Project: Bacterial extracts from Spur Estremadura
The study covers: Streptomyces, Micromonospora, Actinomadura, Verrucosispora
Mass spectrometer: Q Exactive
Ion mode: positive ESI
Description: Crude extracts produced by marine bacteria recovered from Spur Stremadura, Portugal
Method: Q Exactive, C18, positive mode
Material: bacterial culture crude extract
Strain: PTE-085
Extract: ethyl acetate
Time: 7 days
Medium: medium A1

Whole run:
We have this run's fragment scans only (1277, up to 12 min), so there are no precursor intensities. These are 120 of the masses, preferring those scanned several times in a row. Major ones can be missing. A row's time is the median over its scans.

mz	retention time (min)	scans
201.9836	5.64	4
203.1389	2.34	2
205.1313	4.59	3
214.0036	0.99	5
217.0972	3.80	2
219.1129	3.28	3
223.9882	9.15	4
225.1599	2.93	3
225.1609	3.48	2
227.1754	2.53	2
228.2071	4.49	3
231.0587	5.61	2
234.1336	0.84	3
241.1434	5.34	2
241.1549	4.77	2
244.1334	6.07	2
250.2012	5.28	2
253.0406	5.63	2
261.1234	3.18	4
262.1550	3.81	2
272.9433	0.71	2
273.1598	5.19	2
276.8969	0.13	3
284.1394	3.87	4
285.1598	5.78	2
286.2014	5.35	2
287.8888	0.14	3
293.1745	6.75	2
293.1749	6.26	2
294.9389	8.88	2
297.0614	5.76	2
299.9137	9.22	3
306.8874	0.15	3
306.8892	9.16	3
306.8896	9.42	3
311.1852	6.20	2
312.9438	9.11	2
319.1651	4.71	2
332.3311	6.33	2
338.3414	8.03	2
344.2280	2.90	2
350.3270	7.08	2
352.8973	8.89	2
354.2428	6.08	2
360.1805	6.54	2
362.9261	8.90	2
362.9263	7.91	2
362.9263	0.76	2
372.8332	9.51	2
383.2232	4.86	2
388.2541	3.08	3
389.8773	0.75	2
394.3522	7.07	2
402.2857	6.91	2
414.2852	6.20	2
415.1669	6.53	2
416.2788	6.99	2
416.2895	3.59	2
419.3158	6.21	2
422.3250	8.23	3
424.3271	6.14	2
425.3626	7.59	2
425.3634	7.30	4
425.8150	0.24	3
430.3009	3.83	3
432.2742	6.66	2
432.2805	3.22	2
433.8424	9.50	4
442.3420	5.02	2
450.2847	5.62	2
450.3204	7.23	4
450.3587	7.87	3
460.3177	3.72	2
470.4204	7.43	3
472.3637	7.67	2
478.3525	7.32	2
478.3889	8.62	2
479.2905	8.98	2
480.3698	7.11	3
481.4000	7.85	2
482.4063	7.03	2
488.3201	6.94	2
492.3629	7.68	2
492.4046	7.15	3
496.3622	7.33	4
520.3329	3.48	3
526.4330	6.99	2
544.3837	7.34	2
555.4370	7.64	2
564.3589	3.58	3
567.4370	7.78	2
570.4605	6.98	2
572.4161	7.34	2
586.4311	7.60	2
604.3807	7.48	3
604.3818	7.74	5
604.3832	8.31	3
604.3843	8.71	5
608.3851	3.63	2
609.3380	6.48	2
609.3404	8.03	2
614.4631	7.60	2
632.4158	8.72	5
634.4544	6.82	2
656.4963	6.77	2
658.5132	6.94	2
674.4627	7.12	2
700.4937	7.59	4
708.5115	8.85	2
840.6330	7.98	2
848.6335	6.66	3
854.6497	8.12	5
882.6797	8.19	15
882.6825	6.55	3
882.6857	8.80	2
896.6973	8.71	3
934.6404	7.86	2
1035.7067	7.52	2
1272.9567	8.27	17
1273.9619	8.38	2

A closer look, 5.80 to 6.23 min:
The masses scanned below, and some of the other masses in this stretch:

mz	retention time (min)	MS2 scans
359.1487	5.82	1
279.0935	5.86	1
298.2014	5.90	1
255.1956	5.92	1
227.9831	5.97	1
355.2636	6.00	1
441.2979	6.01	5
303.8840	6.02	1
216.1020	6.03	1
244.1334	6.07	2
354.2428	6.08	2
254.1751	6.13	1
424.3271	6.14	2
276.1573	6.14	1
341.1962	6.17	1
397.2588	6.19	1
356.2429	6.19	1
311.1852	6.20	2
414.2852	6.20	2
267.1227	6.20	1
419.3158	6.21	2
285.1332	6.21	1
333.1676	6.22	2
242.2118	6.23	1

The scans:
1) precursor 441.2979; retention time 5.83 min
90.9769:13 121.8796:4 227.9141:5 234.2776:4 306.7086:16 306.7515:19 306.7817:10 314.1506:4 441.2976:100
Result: Best ion formula, uncertain: C26H42NaO4+. A better scan would help confirm this.

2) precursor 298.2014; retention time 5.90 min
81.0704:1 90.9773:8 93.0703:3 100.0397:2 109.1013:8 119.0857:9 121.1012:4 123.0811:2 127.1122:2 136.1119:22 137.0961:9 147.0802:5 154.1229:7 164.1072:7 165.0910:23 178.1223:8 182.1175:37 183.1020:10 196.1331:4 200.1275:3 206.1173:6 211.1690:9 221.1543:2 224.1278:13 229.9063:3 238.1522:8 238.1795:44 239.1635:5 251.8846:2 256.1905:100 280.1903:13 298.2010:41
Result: Best ion formula, uncertain: C16H28NO4+. (p = 0.81).
Peaks: 298.2010 C16H28NO4+ precursor | 280.1903 C16H26NO3+ (loss of H2O) | 256.1905 C14H26NO3+ (loss of C2H2O) | 239.1635 C14H23O3+ (loss of C2H5NO) | 238.1795 C14H24NO2+ (loss of C2H4O2) | 224.1278 C12H18NO3+ (loss of C4H10O) | 211.1690 C13H23O2+ (loss of C3H5NO2) | 183.1020 C10H15O3+ | 182.1175 C10H16NO2+ | 178.1223 C11H16NO+ | 165.0910 C10H13O2+ | 164.1072 C10H14NO+ | 154.1229 C9H16NO+ | 147.0802 C10H11O+ | 137.0961 C9H13O+ | 136.1119 C9H14N+ | 119.0857 C9H11+ | 109.1013 C8H13+

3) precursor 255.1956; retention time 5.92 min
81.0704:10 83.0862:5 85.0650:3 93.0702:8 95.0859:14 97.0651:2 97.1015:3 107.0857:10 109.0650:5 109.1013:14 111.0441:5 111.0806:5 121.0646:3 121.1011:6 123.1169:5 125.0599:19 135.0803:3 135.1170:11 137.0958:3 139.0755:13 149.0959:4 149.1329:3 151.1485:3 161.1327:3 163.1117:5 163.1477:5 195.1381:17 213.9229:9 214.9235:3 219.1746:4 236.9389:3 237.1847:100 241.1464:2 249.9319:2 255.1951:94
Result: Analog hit: FA 14:1 | [M+H-H2O]+ | delta +46.0055 | +CH2O2. That gives C15H27O3+. The scaffold is a hypothesis.
Peaks: 255.1951 C15H27O3+ precursor | 237.1847 C15H25O2+ (loss of H2O) | 195.1381 C12H19O2+ (loss of C3H8O) | 163.1477 C12H19+ (loss of C3H8O3) | 151.1485 C11H19+ | 149.1329 C11H17+ | 139.0755 C8H11O2+ | 135.1170 C10H15+ | 125.0599 C7H9O2+ | 123.1169 C9H15+ | 121.1011 C9H13+ | 121.0646 C8H9O+ | 111.0806 C7H11O+ | 109.1013 C8H13+ | 107.0857 C8H11+ | 97.1015 C7H13+ | 97.0651 C6H9O+ | 95.0859 C7H11+ | 93.0702 C7H9+ | 85.0650 C5H9O+ | 83.0862 C6H11+ | 81.0704 C6H9+

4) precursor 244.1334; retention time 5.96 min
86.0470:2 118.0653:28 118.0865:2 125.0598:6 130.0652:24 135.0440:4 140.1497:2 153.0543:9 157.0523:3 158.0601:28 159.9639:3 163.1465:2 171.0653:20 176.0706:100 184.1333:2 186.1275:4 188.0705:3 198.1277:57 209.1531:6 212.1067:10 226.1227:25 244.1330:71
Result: C15H18NO2+; most likely C15H17NO2 as [M+H]+. No structure assigned. (p = 0.97). Likely class: Indoles and derivatives.
Peaks: 244.1330 C15H18NO2+ precursor | 226.1227 C15H16NO+ (loss of H2O) | 212.1067 C14H14NO+ (loss of CH4O) | 198.1277 C14H16N+ (loss of CH2O2) | 186.1275 C13H16N+ (loss of C2H2O2) | 176.0706 C10H10NO2+ (loss of C5H8) | 158.0601 C10H8NO+ (loss of C5H10O) | 130.0652 C9H8N+ | 125.0598 C7H9O2+ | 118.0653 C8H8N+

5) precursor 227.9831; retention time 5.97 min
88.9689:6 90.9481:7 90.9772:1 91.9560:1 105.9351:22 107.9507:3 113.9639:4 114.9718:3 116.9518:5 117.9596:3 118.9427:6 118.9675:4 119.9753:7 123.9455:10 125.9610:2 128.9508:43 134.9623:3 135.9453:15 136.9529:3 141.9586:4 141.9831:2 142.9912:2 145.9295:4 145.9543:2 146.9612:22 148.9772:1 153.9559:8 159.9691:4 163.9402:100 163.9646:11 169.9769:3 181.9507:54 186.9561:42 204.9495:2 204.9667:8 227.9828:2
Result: Likely inorganic or metal-containing ion. (p = 0.80)

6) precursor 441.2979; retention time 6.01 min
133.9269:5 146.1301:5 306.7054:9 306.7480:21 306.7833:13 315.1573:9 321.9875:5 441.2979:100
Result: Best ion formula, uncertain: C26H42NaO4+. A better scan would help confirm this.

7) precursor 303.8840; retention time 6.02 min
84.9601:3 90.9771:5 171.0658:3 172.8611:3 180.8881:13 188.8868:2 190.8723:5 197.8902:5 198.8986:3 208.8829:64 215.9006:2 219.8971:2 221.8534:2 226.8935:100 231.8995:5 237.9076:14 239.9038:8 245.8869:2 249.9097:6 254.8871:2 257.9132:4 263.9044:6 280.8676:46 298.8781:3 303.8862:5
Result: Likely inorganic or metal-containing ion. (p = 0.80)

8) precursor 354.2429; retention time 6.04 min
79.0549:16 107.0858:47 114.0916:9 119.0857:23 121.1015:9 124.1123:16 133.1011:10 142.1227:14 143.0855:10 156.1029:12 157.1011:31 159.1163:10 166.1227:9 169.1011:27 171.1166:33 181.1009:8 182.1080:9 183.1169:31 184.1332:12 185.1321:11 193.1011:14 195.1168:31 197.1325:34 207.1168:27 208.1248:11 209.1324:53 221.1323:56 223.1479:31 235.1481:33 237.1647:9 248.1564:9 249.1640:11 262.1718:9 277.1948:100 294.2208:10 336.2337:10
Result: The ion is C23H32NO2+. (p = 1.00).
Peaks: 336.2337 C23H30NO+ (loss of H2O) | 294.2208 C21H28N+ (loss of C2H4O2) | 277.1948 C21H25+ (loss of C2H7NO2) | 249.1640 C19H21+ | 237.1647 C18H21+ | 235.1481 C18H19+ | 223.1479 C17H19+ | 221.1323 C17H17+ | 209.1324 C16H17+ | 208.1248 C16H16+• | 207.1168 C16H15+ | 197.1325 C15H17+ | 195.1168 C15H15+ | 193.1011 C15H13+ | 185.1321 C14H17+ | 184.1332 C10H18NO2+ | 183.1169 C14H15+ | 181.1009 C14H13+ | 171.1166 C13H15+ | 169.1011 C13H13+ | 166.1227 C10H16NO+ | 159.1163 C12H15+ | 157.1011 C12H13+ | 156.1029 C8H14NO2+ | 143.0855 C11H11+ | 142.1227 C8H16NO+ | 133.1011 C10H13+ | 124.1123 C8H14N+ | 121.1015 C9H13+ | 119.0857 C9H11+ | 114.0916 C6H12NO+ | 107.0858 C8H11+ | 79.0549 C6H7+

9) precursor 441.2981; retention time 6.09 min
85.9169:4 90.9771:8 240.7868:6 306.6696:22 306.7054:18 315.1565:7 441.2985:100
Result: Best ion formula, uncertain: C26H42NaO4+. A better scan would help confirm this.

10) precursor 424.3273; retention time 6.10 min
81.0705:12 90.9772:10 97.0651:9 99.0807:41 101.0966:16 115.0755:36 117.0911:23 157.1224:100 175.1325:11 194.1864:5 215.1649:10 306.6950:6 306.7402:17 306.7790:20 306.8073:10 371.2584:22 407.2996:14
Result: Tentatively C=CCOCC(C)OCC(C)OCC(C)OCC(C)OCC(C)OCC(C)O (C21H42O7, [M+NH4]+). (p = 0.60). Likely class: Organooxygen compounds.
Chance of each structure for C21H42O7 [M+NH4]+: C=CCOCC(C)OCC(C)OCC(C)OCC(C)OCC(C)OCC(C)O 60% | something else 40%
Peaks: 407.2996 C21H43O7+ (loss of NH3) | 215.1649 C12H23O3+ | 175.1325 C9H19O3+ | 157.1224 C9H17O2+ | 117.0911 C6H13O2+ | 115.0755 C6H11O2+ | 101.0966 C6H13O+ | 99.0807 C6H11O+ | 97.0651 C6H9O+ | 81.0705 C6H9+

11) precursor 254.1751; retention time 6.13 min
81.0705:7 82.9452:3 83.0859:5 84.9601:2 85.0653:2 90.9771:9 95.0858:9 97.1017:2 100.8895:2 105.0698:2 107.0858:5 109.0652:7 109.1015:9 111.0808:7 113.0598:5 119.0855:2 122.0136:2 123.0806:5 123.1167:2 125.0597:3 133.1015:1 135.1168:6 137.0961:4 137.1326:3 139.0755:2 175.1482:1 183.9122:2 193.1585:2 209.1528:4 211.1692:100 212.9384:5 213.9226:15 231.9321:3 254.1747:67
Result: Best ion formula, uncertain: C14H24NO3+. (p = 0.65).
Peaks: 254.1747 C14H24NO3+ precursor | 211.1692 C13H23O2+ (loss of HNCO) | 209.1528 C13H21O2+ (loss of CH3NO) | 135.1168 C10H15+ | 123.0806 C8H11O+ | 113.0598 C6H9O2+ | 111.0808 C7H11O+ | 109.1015 C8H13+ | 109.0652 C7H9O+ | 107.0858 C8H11+ | 95.0858 C7H11+ | 83.0859 C6H11+ | 81.0705 C6H9+

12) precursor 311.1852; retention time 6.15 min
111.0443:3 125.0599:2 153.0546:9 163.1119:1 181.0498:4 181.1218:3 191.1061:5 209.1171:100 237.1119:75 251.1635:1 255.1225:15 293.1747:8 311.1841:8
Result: Best ion formula, uncertain: C17H27O5+. (p = 0.83).
Peaks: 311.1841 C17H27O5+ precursor | 293.1747 C17H25O4+ (loss of H2O) | 255.1225 C13H19O5+ (loss of C4H8) | 237.1119 C13H17O4+ (loss of C4H10O) | 209.1171 C12H17O3+ | 191.1061 C12H15O2+ | 181.0498 C9H9O4+ | 153.0546 C8H9O3+

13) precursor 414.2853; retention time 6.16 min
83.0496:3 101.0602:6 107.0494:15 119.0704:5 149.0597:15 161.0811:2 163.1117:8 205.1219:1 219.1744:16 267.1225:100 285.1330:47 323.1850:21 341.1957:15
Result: The ion is C22H40NO6+. Some main peaks are unassigned, so the spectrum may be mixed.

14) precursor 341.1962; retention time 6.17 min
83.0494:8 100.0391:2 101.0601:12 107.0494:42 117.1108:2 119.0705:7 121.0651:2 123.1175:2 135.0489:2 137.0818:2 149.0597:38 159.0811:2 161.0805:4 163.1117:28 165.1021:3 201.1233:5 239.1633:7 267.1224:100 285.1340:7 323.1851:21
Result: The ion is C18H29O6+. (p = 1.00). Likely class: Benzene and substituted derivatives.
Peaks: 323.1851 C18H27O5+ (loss of H2O) | 285.1340 C14H21O6+ (loss of C4H8) | 267.1224 C14H19O5+ (loss of C4H10O) | 239.1633 C14H23O3+ | 163.1117 C11H15O+ | 149.0597 C9H9O2+ | 119.0705 C5H11O3+ | 107.0494 C7H7O+ | 101.0601 C5H9O2+ | 83.0494 C5H7O+

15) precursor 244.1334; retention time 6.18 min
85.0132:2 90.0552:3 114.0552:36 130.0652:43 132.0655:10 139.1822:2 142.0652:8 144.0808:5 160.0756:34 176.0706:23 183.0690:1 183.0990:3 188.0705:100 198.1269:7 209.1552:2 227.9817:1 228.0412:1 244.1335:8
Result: C15H18NO2+; most likely C15H17NO2 as [M+H]+. No structure assigned. (p = 0.94). Likely class: Indoles and derivatives.
Peaks: 244.1335 C15H18NO2+ precursor | 198.1269 C14H16N+ (loss of CH2O2) | 188.0705 C11H10NO2+ (loss of C4H8) | 176.0706 C10H10NO2+ (loss of C5H8) | 160.0756 C10H10NO+ (loss of C5H8O) | 144.0808 C10H10N+ | 142.0652 C10H8N+ | 130.0652 C9H8N+ | 114.0552 C5H8NO2+

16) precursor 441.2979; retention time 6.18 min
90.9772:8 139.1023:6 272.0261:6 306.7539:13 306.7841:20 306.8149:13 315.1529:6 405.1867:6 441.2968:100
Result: Best ion formula, uncertain: C26H42NaO4+. A better scan would help confirm this.

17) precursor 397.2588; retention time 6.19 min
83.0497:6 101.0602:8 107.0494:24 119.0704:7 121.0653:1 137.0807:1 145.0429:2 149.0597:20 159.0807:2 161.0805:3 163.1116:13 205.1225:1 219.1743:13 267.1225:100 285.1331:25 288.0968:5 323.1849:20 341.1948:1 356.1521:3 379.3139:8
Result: Likely CC(C)(C)c1cc(CCC(=O)OCC(CO)(CO)CO)cc(C(C)(C)C)c1O (C22H36O6, [M+H]+). (p = 0.73).
Chance of each structure for C22H36O6 [M+H]+: CC(C)(C)c1cc(CCC(=O)OCC(CO)(CO)CO)cc(C(C)(C)C)c1O 73% | something else 27%
Peaks: 323.1849 C18H27O5+ (loss of C4H10O) | 285.1331 C14H21O6+ | 267.1225 C14H19O5+ | 219.1743 C15H23O+ | 163.1116 C11H15O+ | 149.0597 C9H9O2+ | 119.0704 C5H11O3+ | 107.0494 C7H7O+ hydroxybenzyl | 101.0602 C5H9O2+ | 83.0497 C5H7O+

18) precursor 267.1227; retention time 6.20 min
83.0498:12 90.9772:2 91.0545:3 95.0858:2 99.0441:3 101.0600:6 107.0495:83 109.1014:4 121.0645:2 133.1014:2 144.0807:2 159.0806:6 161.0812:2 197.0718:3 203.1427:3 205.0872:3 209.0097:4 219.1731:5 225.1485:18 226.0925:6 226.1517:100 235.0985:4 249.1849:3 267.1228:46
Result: The ion is C14H19O5+. Another ion of the same compound would help confirm this.

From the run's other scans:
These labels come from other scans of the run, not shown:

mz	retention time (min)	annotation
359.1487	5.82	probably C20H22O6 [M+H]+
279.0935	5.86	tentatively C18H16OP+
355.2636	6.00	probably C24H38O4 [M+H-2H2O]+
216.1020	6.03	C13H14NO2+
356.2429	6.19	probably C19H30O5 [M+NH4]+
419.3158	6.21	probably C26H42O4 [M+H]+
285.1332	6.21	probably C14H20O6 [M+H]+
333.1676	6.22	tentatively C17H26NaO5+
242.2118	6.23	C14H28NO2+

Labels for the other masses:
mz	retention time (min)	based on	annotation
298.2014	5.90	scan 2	tentatively C16H28NO4+
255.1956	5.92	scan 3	C15H27O3+
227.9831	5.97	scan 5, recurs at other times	probably an inorganic or metal-containing ion (perhaps background, or a peak's tail)
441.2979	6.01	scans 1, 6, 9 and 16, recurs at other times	tentatively C26H42NaO4+ (perhaps background, or a peak's tail)
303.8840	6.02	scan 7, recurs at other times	probably an inorganic or metal-containing ion (perhaps background, or a peak's tail)
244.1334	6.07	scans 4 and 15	probably C15H17NO2 [M+H]+
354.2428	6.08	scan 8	C23H32NO2+
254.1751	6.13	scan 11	tentatively C14H24NO3+
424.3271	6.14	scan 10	tentatively C=CCOCC(C)OCC(C)OCC(C)OCC(C)OCC(C)OCC(C)O, C21H42O7 [M+NH4]+, usually a lab contaminant
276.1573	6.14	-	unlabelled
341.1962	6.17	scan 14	C18H29O6+
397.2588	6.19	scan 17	likely CC(C)(C)c1cc(CCC(=O)OCC(CO)(CO)CO)cc(C(C)(C)C)c1O, C22H36O6 [M+H]+, usually a lab contaminant
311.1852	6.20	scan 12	tentatively C17H27O5+
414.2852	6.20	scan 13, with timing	probably [M+NH4]+ of the molecule that gives 397.2588 (C22H36O6), usually a lab contaminant
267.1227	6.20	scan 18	probably C14H19O5+

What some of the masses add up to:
- At 6.19 min, 2 masses probably come from one molecule, likely CC(C)(C)c1cc(CCC(=O)OCC(CO)(CO)CO)cc(C(C)(C)C)c1O (C22H36O6), usually a lab contaminant: 397.2588 [M+H]+ and 414.2852 [M+NH4]+.